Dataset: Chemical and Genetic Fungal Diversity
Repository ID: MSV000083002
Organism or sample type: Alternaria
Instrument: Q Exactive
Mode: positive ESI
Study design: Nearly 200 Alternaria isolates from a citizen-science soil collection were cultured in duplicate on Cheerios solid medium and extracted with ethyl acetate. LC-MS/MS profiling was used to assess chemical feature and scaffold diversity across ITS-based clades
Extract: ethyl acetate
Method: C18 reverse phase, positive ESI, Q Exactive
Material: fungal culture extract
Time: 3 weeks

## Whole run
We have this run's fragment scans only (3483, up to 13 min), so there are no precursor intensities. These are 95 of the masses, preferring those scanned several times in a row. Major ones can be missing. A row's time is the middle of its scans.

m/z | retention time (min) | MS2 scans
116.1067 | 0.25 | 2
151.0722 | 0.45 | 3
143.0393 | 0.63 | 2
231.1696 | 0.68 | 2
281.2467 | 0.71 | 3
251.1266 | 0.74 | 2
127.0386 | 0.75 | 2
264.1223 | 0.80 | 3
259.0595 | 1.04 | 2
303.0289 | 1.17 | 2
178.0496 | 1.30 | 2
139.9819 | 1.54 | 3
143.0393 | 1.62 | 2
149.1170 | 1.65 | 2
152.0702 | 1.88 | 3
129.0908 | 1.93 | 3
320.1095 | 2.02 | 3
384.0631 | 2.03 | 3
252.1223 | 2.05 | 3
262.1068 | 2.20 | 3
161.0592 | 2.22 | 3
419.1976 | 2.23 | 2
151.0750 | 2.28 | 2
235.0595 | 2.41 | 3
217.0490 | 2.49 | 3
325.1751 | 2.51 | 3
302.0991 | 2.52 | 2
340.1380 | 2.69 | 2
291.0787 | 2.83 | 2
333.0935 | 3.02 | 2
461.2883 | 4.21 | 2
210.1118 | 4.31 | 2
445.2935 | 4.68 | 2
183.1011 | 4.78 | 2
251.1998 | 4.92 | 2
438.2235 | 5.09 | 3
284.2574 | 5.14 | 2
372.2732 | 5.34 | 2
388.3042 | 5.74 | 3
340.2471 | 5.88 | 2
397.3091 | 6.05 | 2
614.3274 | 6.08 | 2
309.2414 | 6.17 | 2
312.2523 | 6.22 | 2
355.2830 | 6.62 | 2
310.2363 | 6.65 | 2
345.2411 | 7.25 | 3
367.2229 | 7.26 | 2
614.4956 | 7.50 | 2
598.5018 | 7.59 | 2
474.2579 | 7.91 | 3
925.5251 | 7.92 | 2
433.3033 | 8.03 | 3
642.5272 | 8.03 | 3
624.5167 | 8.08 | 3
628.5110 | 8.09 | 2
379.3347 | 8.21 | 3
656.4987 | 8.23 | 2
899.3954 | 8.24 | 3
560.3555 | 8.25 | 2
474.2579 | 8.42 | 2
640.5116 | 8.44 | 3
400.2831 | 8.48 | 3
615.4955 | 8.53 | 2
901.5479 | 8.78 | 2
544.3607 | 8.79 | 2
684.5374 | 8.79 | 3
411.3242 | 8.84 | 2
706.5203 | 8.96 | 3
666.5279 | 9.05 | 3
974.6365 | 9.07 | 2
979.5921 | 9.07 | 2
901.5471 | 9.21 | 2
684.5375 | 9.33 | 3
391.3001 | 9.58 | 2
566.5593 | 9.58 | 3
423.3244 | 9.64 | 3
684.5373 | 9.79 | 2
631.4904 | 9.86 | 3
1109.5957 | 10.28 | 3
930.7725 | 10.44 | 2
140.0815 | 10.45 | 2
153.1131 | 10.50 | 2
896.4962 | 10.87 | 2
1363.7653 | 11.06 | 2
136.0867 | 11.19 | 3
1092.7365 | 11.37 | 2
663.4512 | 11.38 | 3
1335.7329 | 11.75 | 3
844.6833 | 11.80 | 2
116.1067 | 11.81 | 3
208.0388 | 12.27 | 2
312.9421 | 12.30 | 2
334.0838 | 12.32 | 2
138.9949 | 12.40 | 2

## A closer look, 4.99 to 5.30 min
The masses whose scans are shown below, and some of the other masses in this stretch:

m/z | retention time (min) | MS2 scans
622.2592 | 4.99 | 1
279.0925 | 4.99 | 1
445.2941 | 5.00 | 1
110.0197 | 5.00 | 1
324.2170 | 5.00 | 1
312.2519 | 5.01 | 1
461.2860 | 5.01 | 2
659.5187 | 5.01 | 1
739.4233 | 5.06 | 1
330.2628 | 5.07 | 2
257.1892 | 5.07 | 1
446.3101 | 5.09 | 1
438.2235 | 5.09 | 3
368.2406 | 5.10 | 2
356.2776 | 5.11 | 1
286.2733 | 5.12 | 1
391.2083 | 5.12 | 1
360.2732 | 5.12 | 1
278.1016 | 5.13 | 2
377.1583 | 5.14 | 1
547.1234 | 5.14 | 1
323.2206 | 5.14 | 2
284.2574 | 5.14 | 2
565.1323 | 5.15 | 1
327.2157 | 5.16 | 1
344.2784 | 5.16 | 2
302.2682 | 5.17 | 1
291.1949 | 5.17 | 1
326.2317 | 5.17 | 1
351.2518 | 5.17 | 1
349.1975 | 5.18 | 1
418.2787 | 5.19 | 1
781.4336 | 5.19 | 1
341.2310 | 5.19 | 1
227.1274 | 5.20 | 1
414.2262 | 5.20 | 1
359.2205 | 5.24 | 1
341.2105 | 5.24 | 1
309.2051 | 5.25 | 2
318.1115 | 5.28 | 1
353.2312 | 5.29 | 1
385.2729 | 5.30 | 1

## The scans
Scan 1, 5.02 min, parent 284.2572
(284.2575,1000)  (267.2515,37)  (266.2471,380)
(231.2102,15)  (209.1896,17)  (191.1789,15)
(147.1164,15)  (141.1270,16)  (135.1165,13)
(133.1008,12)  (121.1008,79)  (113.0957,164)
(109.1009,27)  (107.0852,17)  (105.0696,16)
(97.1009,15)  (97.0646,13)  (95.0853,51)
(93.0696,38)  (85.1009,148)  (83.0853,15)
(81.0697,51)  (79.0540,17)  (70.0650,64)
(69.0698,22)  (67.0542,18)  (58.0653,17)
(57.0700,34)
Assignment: Composition C17H34NO2+; not identified further. Confidence 0.99.
Peak assignments:
  57.0700 C4H9+
  58.0653 C3H8N+
  67.0542 C5H7+
  69.0698 C5H9+
  70.0650 C4H8N+
  79.0540 C6H7+
  81.0697 C6H9+
  85.1009 C6H13+
  93.0696 C7H9+
  95.0853 C7H11+
  97.1009 C7H13+
  105.0696 C8H9+
  107.0852 C8H11+
  109.1009 C8H13+
  113.0957 C7H13O+
  141.1270 C9H17O+
  209.1896 C14H25O+ (loss of C3H9NO)
  266.2471 C17H32NO+ (loss of H2O)
  284.2575 precursor

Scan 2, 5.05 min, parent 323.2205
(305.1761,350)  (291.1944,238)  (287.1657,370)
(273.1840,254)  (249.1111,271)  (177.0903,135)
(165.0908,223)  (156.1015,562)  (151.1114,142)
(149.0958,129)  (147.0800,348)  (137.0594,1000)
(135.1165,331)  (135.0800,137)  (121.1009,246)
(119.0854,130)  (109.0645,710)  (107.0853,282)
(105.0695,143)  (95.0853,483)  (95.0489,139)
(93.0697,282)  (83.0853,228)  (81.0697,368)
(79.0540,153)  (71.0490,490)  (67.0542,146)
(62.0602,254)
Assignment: Composition C19H31O4+; not identified further. Confidence 1.00.
Peak assignments:
  67.0542 C5H7+
  71.0490 C4H7O+
  79.0540 C6H7+
  81.0697 C6H9+
  83.0853 C6H11+
  93.0697 C7H9+
  95.0489 C6H7O+
  95.0853 C7H11+
  105.0695 C8H9+
  107.0853 C8H11+
  109.0645 C7H9O+
  119.0854 C9H11+
  135.0800 C9H11O+
  135.1165 C10H15+
  137.0594 C8H9O2+
  147.0800 C10H11O+
  149.0958 C10H13O+
  151.1114 C10H15O+
  165.0908 C10H13O2+
  177.0903 C11H13O2+
  273.1840 C18H25O2+
  291.1944 C18H27O3+ (loss of CH4O)

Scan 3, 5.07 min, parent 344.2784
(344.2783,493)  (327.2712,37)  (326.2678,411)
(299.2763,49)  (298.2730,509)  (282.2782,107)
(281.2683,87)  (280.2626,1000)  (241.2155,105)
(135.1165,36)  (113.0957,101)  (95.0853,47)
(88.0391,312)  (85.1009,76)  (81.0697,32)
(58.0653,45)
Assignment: Composition C19H38NO4+; not identified further. Confidence 1.00.
Peak assignments:
  58.0653 C3H8N+
  85.1009 C6H13+
  88.0391 C3H6NO2+
  95.0853 C7H11+
  113.0957 C7H13O+
  241.2155 C15H29O2+
  280.2626 C18H34NO+ (loss of CH2O2 + H2O)
  282.2782 C18H36NO+ (loss of CH2O3)
  298.2730 C18H36NO2+ (loss of CH2O2)
  326.2678 C19H36NO3+ (loss of H2O)
  344.2783 precursor

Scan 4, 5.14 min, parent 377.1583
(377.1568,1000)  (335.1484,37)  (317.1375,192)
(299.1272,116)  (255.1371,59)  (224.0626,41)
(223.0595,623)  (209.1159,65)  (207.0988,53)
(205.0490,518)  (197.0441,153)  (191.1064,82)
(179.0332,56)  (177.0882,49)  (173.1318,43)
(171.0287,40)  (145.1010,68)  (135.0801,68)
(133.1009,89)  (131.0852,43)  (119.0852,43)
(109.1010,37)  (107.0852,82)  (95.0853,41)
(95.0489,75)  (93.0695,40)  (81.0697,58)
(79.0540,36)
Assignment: Composition C20H25O7+; not identified further. Confidence 0.96.
Peak assignments:
  79.0540 C6H7+
  81.0697 C6H9+
  93.0695 C7H9+
  95.0489 C6H7O+
  95.0853 C7H11+
  107.0852 C8H11+
  109.1010 C8H13+
  119.0852 C9H11+
  131.0852 C10H11+
  133.1009 C10H13+
  135.0801 C9H11O+
  145.1010 C11H13+
  171.0287 C7H7O5+
  173.1318 C13H17+
  179.0332 C9H7O4+
  191.1064 C12H15O2+
  197.0441 C9H9O5+
  205.0490 C11H9O4+
  209.1159 C12H17O3+
  223.0595 C11H11O5+
  255.1371 C17H19O2+
  299.1272 C18H19O4+ (loss of C2H6O3)
  317.1375 C18H21O5+ (loss of C2H4O2)
  335.1484 C18H23O6+ (loss of C2H2O)
  377.1568 precursor

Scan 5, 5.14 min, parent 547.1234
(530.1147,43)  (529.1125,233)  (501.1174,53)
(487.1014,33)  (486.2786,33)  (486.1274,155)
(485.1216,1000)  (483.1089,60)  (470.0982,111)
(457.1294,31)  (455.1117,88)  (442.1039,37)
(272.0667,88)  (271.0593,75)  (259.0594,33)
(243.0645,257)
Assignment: C29H23O11+; most likely C29H22O11 as [M+H]+. No structure assigned. Confidence 0.81.
Peak assignments:
  243.0645 C14H11O4+
  271.0593 C15H11O5+
  455.1117 C27H19O7+ (loss of C2H4O4)
  470.0982 C27H18O8+•
  485.1216 C28H21O8+ (loss of CH2O3)
  501.1174 C28H21O9+ (loss of CH2O2)
  529.1125 C29H21O10+ (loss of H2O)

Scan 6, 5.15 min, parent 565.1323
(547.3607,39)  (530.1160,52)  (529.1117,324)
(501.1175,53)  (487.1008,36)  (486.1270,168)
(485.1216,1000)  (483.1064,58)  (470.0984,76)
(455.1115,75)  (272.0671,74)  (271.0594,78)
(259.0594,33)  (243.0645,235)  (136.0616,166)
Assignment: C29H25O12+; most likely C29H24O12 as [M+H]+. No structure assigned. Confidence 0.99.
Peak assignments:
  243.0645 C14H11O4+
  271.0594 C15H11O5+
  455.1115 C27H19O7+
  483.1064 C28H19O8+
  485.1216 C28H21O8+ (loss of CH4O4)
  501.1175 C28H21O9+ (loss of CH2O2 + H2O)
  529.1117 C29H21O10+ (loss of 2 H2O)
Possible structures for C29H24O12 [M+H]+ (probability):
  COc1cc(O)c(C(=O)O)c(-c2c(C)cc(O)c(O)c2-c2c(O)c(O)cc(C)c2-c2cc(O)cc(O)c2C(=O)O)c1 (in silico) 0.13
  other 0.87

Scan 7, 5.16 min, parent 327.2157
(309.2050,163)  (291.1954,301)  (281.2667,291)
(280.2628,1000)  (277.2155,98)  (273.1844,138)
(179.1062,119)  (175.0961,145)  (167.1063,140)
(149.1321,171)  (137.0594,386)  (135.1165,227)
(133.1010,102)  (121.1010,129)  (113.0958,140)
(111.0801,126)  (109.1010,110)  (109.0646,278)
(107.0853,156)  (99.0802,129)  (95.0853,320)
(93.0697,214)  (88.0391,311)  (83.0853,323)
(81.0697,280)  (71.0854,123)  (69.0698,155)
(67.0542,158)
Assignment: Ion formula probably C18H31O5+. Confidence 0.77.
Peak assignments:
  67.0542 C5H7+
  69.0698 C5H9+
  71.0854 C5H11+
  81.0697 C6H9+
  83.0853 C6H11+
  93.0697 C7H9+
  95.0853 C7H11+
  99.0802 C6H11O+
  107.0853 C8H11+
  109.0646 C7H9O+
  109.1010 C8H13+
  111.0801 C7H11O+
  113.0958 C7H13O+
  133.1010 C10H13+
  135.1165 C10H15+
  137.0594 C8H9O2+
  149.1321 C11H17+
  167.1063 C10H15O2+
  175.0961 C8H15O4+
  179.1062 C11H15O2+
  273.1844 C18H25O2+ (loss of 3 H2O)
  291.1954 C18H27O3+ (loss of 2 H2O)
  309.2050 C18H29O4+ (loss of H2O)

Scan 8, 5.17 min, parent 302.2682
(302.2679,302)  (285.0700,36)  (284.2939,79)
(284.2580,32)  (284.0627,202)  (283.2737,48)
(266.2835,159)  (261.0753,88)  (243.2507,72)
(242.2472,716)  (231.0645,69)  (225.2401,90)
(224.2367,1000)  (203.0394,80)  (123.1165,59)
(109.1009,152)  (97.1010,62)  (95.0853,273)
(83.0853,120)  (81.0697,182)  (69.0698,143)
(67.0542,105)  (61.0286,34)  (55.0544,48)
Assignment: C17H36NO3+; most likely C17H35NO3 as [M+H]+. No structure assigned. Confidence 0.94.
Peak assignments:
  55.0544 C4H7+
  67.0542 C5H7+
  69.0698 C5H9+
  81.0697 C6H9+
  83.0853 C6H11+
  95.0853 C7H11+
  97.1010 C7H13+
  109.1009 C8H13+
  123.1165 C9H15+
  224.2367 C15H30N+ (loss of C2H6O3)
  242.2472 C15H32NO+ (loss of C2H4O2)
  302.2679 precursor

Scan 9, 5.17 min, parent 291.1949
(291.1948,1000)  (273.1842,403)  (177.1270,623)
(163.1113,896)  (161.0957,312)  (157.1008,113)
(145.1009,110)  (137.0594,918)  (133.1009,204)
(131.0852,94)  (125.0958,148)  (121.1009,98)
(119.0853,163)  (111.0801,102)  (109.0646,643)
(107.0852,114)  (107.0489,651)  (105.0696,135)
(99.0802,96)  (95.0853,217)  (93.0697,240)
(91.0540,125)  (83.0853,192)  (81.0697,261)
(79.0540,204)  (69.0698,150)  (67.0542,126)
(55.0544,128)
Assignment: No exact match. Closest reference: FA 18:4 ([M+H]+ 277.2162), shifted by +13.9793 (+O -H2). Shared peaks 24, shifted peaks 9. Ion C18H27O3+, neutral C18H26O3. The scaffold is a hypothesis.
Peak assignments:
  55.0544 C4H7+
  67.0542 C5H7+
  69.0698 C5H9+
  79.0540 C6H7+
  81.0697 C6H9+
  83.0853 C6H11+
  91.0540 C7H7+
  93.0697 C7H9+
  95.0853 C7H11+
  99.0802 C6H11O+
  105.0696 C8H9+
  107.0489 C7H7O+
  107.0852 C8H11+
  109.0646 C7H9O+
  111.0801 C7H11O+
  119.0853 C9H11+
  131.0852 C10H11+
  133.1009 C10H13+
  137.0594 C8H9O2+
  145.1009 C11H13+
  161.0957 C11H13O+
  163.1113 C11H15O+
  177.1270 C12H17O+
  273.1842 C18H25O2+ (loss of H2O)
  291.1948 precursor

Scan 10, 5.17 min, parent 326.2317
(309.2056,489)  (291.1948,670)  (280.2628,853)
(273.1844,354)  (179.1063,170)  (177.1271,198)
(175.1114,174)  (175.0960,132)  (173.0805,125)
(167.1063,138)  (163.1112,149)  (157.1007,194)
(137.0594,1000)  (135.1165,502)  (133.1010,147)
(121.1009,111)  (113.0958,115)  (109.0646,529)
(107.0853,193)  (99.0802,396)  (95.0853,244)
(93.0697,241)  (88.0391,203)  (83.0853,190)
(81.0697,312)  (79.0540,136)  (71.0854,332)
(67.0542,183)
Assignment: Composition C18H32NO4+; not identified further. Confidence 1.00.
Peak assignments:
  67.0542 C5H7+
  71.0854 C5H11+
  79.0540 C6H7+
  81.0697 C6H9+
  83.0853 C6H11+
  93.0697 C7H9+
  95.0853 C7H11+
  99.0802 C6H11O+
  107.0853 C8H11+
  109.0646 C7H9O+
  113.0958 C7H13O+
  133.1010 C10H13+
  135.1165 C10H15+
  137.0594 C8H9O2+
  157.1007 C12H13+
  163.1112 C11H15O+
  167.1063 C10H15O2+
  173.0805 C8H13O4+
  175.0960 C8H15O4+
  175.1114 C12H15O+
  177.1271 C12H17O+
  179.1063 C11H15O2+
  273.1844 C18H25O2+ (loss of 2 H2O + NH3)
  291.1948 C18H27O3+ (loss of H2O + NH3)
  309.2056 C18H29O4+ (loss of NH3)

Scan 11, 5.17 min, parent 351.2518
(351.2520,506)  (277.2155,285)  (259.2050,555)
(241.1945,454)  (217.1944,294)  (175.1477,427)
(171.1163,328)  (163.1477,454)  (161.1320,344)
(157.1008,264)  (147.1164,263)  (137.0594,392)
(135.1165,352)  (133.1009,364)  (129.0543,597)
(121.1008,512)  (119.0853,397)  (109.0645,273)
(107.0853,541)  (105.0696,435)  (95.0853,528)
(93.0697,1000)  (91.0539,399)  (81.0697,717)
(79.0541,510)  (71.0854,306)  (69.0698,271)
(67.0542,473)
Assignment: C21H35O4+; most likely C21H34O4 as [M+H]+. No structure assigned. Confidence 0.90.
Peak assignments:
  67.0542 C5H7+
  69.0698 C5H9+
  71.0854 C5H11+
  79.0541 C6H7+
  81.0697 C6H9+
  91.0539 C7H7+
  93.0697 C7H9+
  95.0853 C7H11+
  105.0696 C8H9+
  107.0853 C8H11+
  109.0645 C7H9O+
  119.0853 C9H11+
  129.0543 C6H9O3+
  133.1009 C10H13+
  135.1165 C10H15+
  137.0594 C8H9O2+
  147.1164 C11H15+
  157.1008 C12H13+
  161.1320 C12H17+
  163.1477 C12H19+
  171.1163 C13H15+
  175.1477 C13H19+
  217.1944 C16H25+
  241.1945 C18H25+
  259.2050 C18H27O+ (loss of C3H8O3)
  277.2155 C18H29O2+ (loss of C3H6O2)
  351.2520 precursor

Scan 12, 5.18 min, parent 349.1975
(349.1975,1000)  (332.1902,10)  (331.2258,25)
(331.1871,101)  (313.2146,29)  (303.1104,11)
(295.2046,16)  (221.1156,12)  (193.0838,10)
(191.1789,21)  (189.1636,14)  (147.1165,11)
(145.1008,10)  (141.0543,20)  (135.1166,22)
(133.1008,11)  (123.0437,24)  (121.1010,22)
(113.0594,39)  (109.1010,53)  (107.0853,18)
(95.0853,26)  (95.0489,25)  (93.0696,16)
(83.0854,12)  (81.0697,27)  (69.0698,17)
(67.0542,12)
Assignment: Ion formula probably C18H30NaO5+. Confidence 0.80.
Peak assignments:
  67.0542 C5H7+
  69.0698 C5H9+
  81.0697 C6H9+
  83.0854 C6H11+
  93.0696 C7H9+
  95.0489 C6H7O+
  95.0853 C7H11+
  107.0853 C8H11+
  109.1010 C8H13+
  113.0594 C6H9O2+
  123.0437 C7H7O2+
  133.1008 C10H13+
  135.1166 C10H15+
  141.0543 C7H9O3+
  145.1008 C11H13+
  147.1165 C11H15+
  189.1636 C14H21+
  191.1789 C14H23+
  193.0838 C9H14NaO3+
  221.1156 C13H17O3+
  331.1871 C18H28NaO4+ (loss of H2O)
  349.1975 precursor

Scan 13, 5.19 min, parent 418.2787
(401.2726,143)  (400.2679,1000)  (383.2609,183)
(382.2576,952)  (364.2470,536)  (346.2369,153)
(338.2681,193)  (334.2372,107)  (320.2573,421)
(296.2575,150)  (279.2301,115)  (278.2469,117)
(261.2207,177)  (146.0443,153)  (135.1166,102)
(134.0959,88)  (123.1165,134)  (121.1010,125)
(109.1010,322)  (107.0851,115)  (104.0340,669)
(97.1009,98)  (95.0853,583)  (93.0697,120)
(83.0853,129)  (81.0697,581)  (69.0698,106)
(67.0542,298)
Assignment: C21H40NO7+; most likely C21H39NO7 as [M+H]+. No structure assigned. Confidence 0.94.
Peak assignments:
  67.0542 C5H7+
  69.0698 C5H9+
  81.0697 C6H9+
  83.0853 C6H11+
  93.0697 C7H9+
  95.0853 C7H11+
  97.1009 C7H13+
  104.0340 C3H6NO3+
  107.0851 C8H11+
  109.1010 C8H13+
  123.1165 C9H15+
  134.0959 C9H12N+
  135.1166 C10H15+
  146.0443 C5H8NO4+
  261.2207 C18H29O+
  278.2469 C18H32NO+
  279.2301 C18H31O2+
  296.2575 C18H34NO2+
  320.2573 C20H34NO2+
  334.2372 C20H32NO3+
  338.2681 C20H36NO3+ (loss of CH4O4)
  346.2369 C21H32NO3+
  364.2470 C21H34NO4+ (loss of 3 H2O)
  382.2576 C21H36NO5+ (loss of 2 H2O)
  400.2679 C21H38NO6+ (loss of H2O)
Possible structures for C21H39NO7 [M+H]+ (probability):
  Sphingofungin E, CCCCCCC(=O)CCCCCCC=CC(O)C(O)C(O)C(N)(CO)C(=O)O 0.20
  other 0.80

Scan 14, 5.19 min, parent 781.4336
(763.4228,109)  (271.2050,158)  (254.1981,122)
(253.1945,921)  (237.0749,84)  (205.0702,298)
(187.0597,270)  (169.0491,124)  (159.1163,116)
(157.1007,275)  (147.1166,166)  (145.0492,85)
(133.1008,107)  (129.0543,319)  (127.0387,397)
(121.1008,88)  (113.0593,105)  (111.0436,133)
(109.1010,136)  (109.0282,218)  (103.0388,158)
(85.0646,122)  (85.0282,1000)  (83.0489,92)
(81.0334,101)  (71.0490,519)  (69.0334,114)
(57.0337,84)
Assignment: C41H65O14+; most likely C41H64O14 as [M+H]+. No structure assigned. Confidence 0.81. Class: Steroids and steroid derivatives.
Peak assignments:
  57.0337 C3H5O+
  69.0334 C4H5O+
  71.0490 C4H7O+
  81.0334 C5H5O+
  83.0489 C5H7O+
  85.0282 C4H5O2+
  85.0646 C5H9O+
  103.0388 C4H7O3+
  109.0282 C6H5O2+
  109.1010 C8H13+
  111.0436 C6H7O2+
  113.0593 C6H9O2+
  127.0387 C6H7O3+
  129.0543 C6H9O3+
  133.1008 C10H13+
  145.0492 C6H9O4+
  147.1166 C11H15+
  157.1007 C12H13+
  159.1163 C12H15+
  169.0491 C8H9O4+
  187.0597 C8H11O5+
  205.0702 C8H13O6+
  237.0749 C12H13O5+
  253.1945 C19H25+
  271.2050 C19H27O+
  763.4228 C41H63O13+ (loss of H2O)

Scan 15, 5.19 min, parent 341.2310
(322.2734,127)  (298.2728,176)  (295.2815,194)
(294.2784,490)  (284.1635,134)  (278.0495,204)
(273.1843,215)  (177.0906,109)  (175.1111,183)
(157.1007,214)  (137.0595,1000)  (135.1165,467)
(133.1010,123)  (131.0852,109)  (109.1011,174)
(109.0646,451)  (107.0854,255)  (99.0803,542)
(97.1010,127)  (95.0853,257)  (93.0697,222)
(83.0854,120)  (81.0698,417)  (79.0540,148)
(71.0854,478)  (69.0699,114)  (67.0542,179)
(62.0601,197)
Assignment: C19H33O5+; most likely C19H32O5 as [M+H]+. No structure assigned. Confidence 0.85.
Peak assignments:
  67.0542 C5H7+
  69.0699 C5H9+
  71.0854 C5H11+
  79.0540 C6H7+
  81.0698 C6H9+
  83.0854 C6H11+
  93.0697 C7H9+
  95.0853 C7H11+
  97.1010 C7H13+
  99.0803 C6H11O+
  107.0854 C8H11+
  109.0646 C7H9O+
  109.1011 C8H13+
  131.0852 C10H11+
  133.1010 C10H13+
  135.1165 C10H15+
  137.0595 C8H9O2+
  157.1007 C12H13+
  175.1111 C12H15O+
  177.0906 C11H13O2+
  273.1843 C18H25O2+

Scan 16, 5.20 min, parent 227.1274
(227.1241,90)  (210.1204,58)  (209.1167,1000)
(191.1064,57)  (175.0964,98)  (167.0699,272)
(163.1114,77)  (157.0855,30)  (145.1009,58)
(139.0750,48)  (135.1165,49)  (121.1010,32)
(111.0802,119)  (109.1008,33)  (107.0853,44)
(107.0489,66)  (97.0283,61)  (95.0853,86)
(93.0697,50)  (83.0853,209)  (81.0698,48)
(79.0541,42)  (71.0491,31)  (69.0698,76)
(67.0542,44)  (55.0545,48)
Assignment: C12H19O4+; most likely C12H18O4 as [M+H]+. No structure assigned. Confidence 0.92.
Peak assignments:
  55.0545 C4H7+
  67.0542 C5H7+
  69.0698 C5H9+
  79.0541 C6H7+
  81.0698 C6H9+
  83.0853 C6H11+
  93.0697 C7H9+
  95.0853 C7H11+
  97.0283 C5H5O2+
  107.0489 C7H7O+
  107.0853 C8H11+
  111.0802 C7H11O+
  135.1165 C10H15+ (loss of C2H4O4)
  139.0750 C8H11O2+ (loss of C4H8O2)
  145.1009 C11H13+
  163.1114 C11H15O+ (loss of CH2O2 + H2O)
  167.0699 C9H11O3+ (loss of C3H8O)
  175.0964 C8H15O4+ (loss of C4H4)
  191.1064 C12H15O2+ (loss of 2 H2O)
  209.1167 C12H17O3+ (loss of H2O)
Possible structures for C12H18O4 [M+H]+ (probability):
  Scopupyrone, COc1cc(C(C)CC(C)O)oc(=O)c1C 0.30
  other 0.70

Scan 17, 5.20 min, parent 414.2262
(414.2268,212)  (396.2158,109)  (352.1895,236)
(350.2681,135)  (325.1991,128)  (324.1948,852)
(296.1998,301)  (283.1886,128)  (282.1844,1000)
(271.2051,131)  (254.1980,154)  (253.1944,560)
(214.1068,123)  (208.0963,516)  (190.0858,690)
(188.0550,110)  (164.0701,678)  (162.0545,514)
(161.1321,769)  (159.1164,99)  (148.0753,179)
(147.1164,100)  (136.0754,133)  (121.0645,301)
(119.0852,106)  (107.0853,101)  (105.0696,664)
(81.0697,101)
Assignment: Composition C24H32NO5+; not identified further. Confidence 0.95.
Peak assignments:
  81.0697 C6H9+
  105.0696 C8H9+
  107.0853 C8H11+
  119.0852 C9H11+
  121.0645 C8H9O+
  136.0754 C8H10NO+
  147.1164 C11H15+
  148.0753 C9H10NO+
  159.1164 C12H15+
  161.1321 C12H17+
  162.0545 C9H8NO2+
  164.0701 C9H10NO2+
  188.0550 C7H10NO5+
  190.0858 C11H12NO2+
  208.0963 C11H14NO3+
  214.1068 C10H16NO4+
  253.1944 C19H25+
  271.2051 C19H27O+
  282.1844 C19H24NO+
  296.1998 C20H26NO+
  324.1948 C21H26NO2+ (loss of C3H6O3)
  352.1895 C22H26NO3+ (loss of C2H6O2)
  396.2158 C24H30NO4+ (loss of H2O)
  414.2268 precursor

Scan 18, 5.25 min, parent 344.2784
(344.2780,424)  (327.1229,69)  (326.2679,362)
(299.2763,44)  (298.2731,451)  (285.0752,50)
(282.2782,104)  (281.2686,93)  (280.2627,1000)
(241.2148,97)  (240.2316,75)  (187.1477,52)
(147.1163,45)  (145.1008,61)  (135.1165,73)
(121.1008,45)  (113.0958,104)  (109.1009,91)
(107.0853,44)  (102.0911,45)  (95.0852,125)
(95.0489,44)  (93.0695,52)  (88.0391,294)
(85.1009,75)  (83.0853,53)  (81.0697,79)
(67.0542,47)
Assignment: Composition C19H38NO4+; not identified further. Confidence 1.00.
Peak assignments:
  67.0542 C5H7+
  81.0697 C6H9+
  83.0853 C6H11+
  85.1009 C6H13+
  88.0391 C3H6NO2+
  93.0695 C7H9+
  95.0489 C6H7O+
  95.0852 C7H11+
  102.0911 C5H12NO+
  107.0853 C8H11+
  109.1009 C8H13+
  113.0958 C7H13O+
  135.1165 C10H15+
  145.1008 C11H13+
  147.1163 C11H15+
  187.1477 C14H19+
  240.2316 C15H30NO+
  241.2148 C15H29O2+
  280.2627 C18H34NO+ (loss of CH2O2 + H2O)
  282.2782 C18H36NO+ (loss of CH2O3)
  298.2731 C18H36NO2+ (loss of CH2O2)
  326.2679 C19H36NO3+ (loss of H2O)
  344.2780 precursor

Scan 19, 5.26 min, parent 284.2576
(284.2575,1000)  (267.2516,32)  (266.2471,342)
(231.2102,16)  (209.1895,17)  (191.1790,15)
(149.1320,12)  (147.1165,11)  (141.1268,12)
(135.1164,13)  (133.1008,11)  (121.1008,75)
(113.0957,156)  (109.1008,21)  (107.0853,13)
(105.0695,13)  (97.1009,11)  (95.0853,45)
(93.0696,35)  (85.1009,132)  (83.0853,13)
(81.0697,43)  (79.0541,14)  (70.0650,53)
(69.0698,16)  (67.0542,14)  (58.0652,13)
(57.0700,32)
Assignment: C17H34NO2+; most likely C17H33NO2 as [M+H]+. No structure assigned. Confidence 0.96.
Peak assignments:
  57.0700 C4H9+
  67.0542 C5H7+
  69.0698 C5H9+
  70.0650 C4H8N+
  79.0541 C6H7+
  81.0697 C6H9+
  85.1009 C6H13+
  93.0696 C7H9+
  95.0853 C7H11+
  109.1008 C8H13+
  113.0957 C7H13O+
  191.1790 C14H23+
  209.1895 C14H25O+ (loss of C3H9NO)
  231.2102 C17H27+ (loss of 2 H2O + NH3)
  266.2471 C17H32NO+ (loss of H2O)
  284.2575 precursor
Possible structures for C17H33NO2 [M+H]+ (probability):
  CCCCCCC(=O)CCCCC1CCC(O)C(C)N1 (in silico) 0.12
  other 0.88

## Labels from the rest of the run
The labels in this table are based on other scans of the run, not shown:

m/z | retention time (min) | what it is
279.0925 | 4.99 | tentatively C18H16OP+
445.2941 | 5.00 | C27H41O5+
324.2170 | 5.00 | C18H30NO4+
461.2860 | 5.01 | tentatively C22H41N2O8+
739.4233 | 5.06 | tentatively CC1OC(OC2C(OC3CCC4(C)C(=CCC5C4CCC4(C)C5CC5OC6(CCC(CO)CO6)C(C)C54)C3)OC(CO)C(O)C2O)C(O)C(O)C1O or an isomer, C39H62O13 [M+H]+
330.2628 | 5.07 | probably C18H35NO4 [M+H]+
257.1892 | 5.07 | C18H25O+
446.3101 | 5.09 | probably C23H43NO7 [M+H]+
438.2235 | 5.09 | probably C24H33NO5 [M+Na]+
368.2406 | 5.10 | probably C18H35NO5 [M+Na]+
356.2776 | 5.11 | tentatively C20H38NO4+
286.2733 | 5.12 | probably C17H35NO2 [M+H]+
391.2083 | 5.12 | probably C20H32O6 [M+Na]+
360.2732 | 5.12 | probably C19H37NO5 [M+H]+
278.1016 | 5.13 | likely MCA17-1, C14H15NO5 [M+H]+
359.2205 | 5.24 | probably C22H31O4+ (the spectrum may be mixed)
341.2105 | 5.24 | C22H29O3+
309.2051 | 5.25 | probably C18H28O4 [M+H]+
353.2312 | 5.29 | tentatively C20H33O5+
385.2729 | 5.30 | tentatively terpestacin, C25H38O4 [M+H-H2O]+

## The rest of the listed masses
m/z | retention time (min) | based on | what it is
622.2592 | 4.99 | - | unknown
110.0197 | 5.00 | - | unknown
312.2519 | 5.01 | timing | probably [M+H-H2O]+ of the molecule that gives 330.2628 (C18H35NO4)
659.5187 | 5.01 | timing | probably [2M+H]+ of the molecule that gives 330.2628 (C18H35NO4)
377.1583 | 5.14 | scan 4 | C20H25O7+
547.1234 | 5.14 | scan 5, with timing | probably [M+H-H2O]+ of the molecule that gives 565.1323 (C29H24O12)
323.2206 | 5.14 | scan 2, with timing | probably [M+H-H2O]+ of the molecule that gives 341.2310 (C19H32O5)
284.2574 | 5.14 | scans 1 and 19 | probably C17H33NO2 [M+H]+
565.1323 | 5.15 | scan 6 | probably C29H24O12 [M+H]+
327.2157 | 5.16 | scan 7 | tentatively C18H31O5+
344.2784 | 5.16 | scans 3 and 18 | C19H38NO4+
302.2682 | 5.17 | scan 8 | probably C17H35NO3 [M+H]+
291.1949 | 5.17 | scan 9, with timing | probably [M+H-H2O]+ of the molecule that gives 309.2051 (C18H28O4)
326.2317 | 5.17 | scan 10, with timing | probably [M+NH4]+ of the molecule that gives 309.2051 (C18H28O4)
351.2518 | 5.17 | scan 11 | probably C21H34O4 [M+H]+
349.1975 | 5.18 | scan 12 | tentatively C18H30NaO5+
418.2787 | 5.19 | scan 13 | probably C21H39NO7 [M+H]+
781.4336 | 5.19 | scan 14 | probably C41H64O14 [M+H]+
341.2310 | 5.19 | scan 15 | probably C19H32O5 [M+H]+
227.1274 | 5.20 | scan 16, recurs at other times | probably C12H18O4 [M+H]+ (perhaps background, or a peak's tail)
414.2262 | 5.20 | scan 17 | C24H32NO5+
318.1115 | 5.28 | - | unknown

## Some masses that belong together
- At 5.07 min, 3 masses probably come from one molecule, C18H35NO4: 330.2628 [M+H]+, 312.2519 [M+H-H2O]+ and 659.5187 [2M+H]+.
- At 5.15 min, 2 masses probably come from one molecule, C29H24O12: 565.1323 [M+H]+ and 547.1234 [M+H-H2O]+.
- At 5.19 min, 2 masses probably come from one molecule, C19H32O5: 341.2310 [M+H]+ and 323.2206 [M+H-H2O]+.
- At 5.25 min, 3 masses probably come from one molecule, C18H28O4: 309.2051 [M+H]+, 326.2317 [M+NH4]+ and 291.1949 [M+H-H2O]+.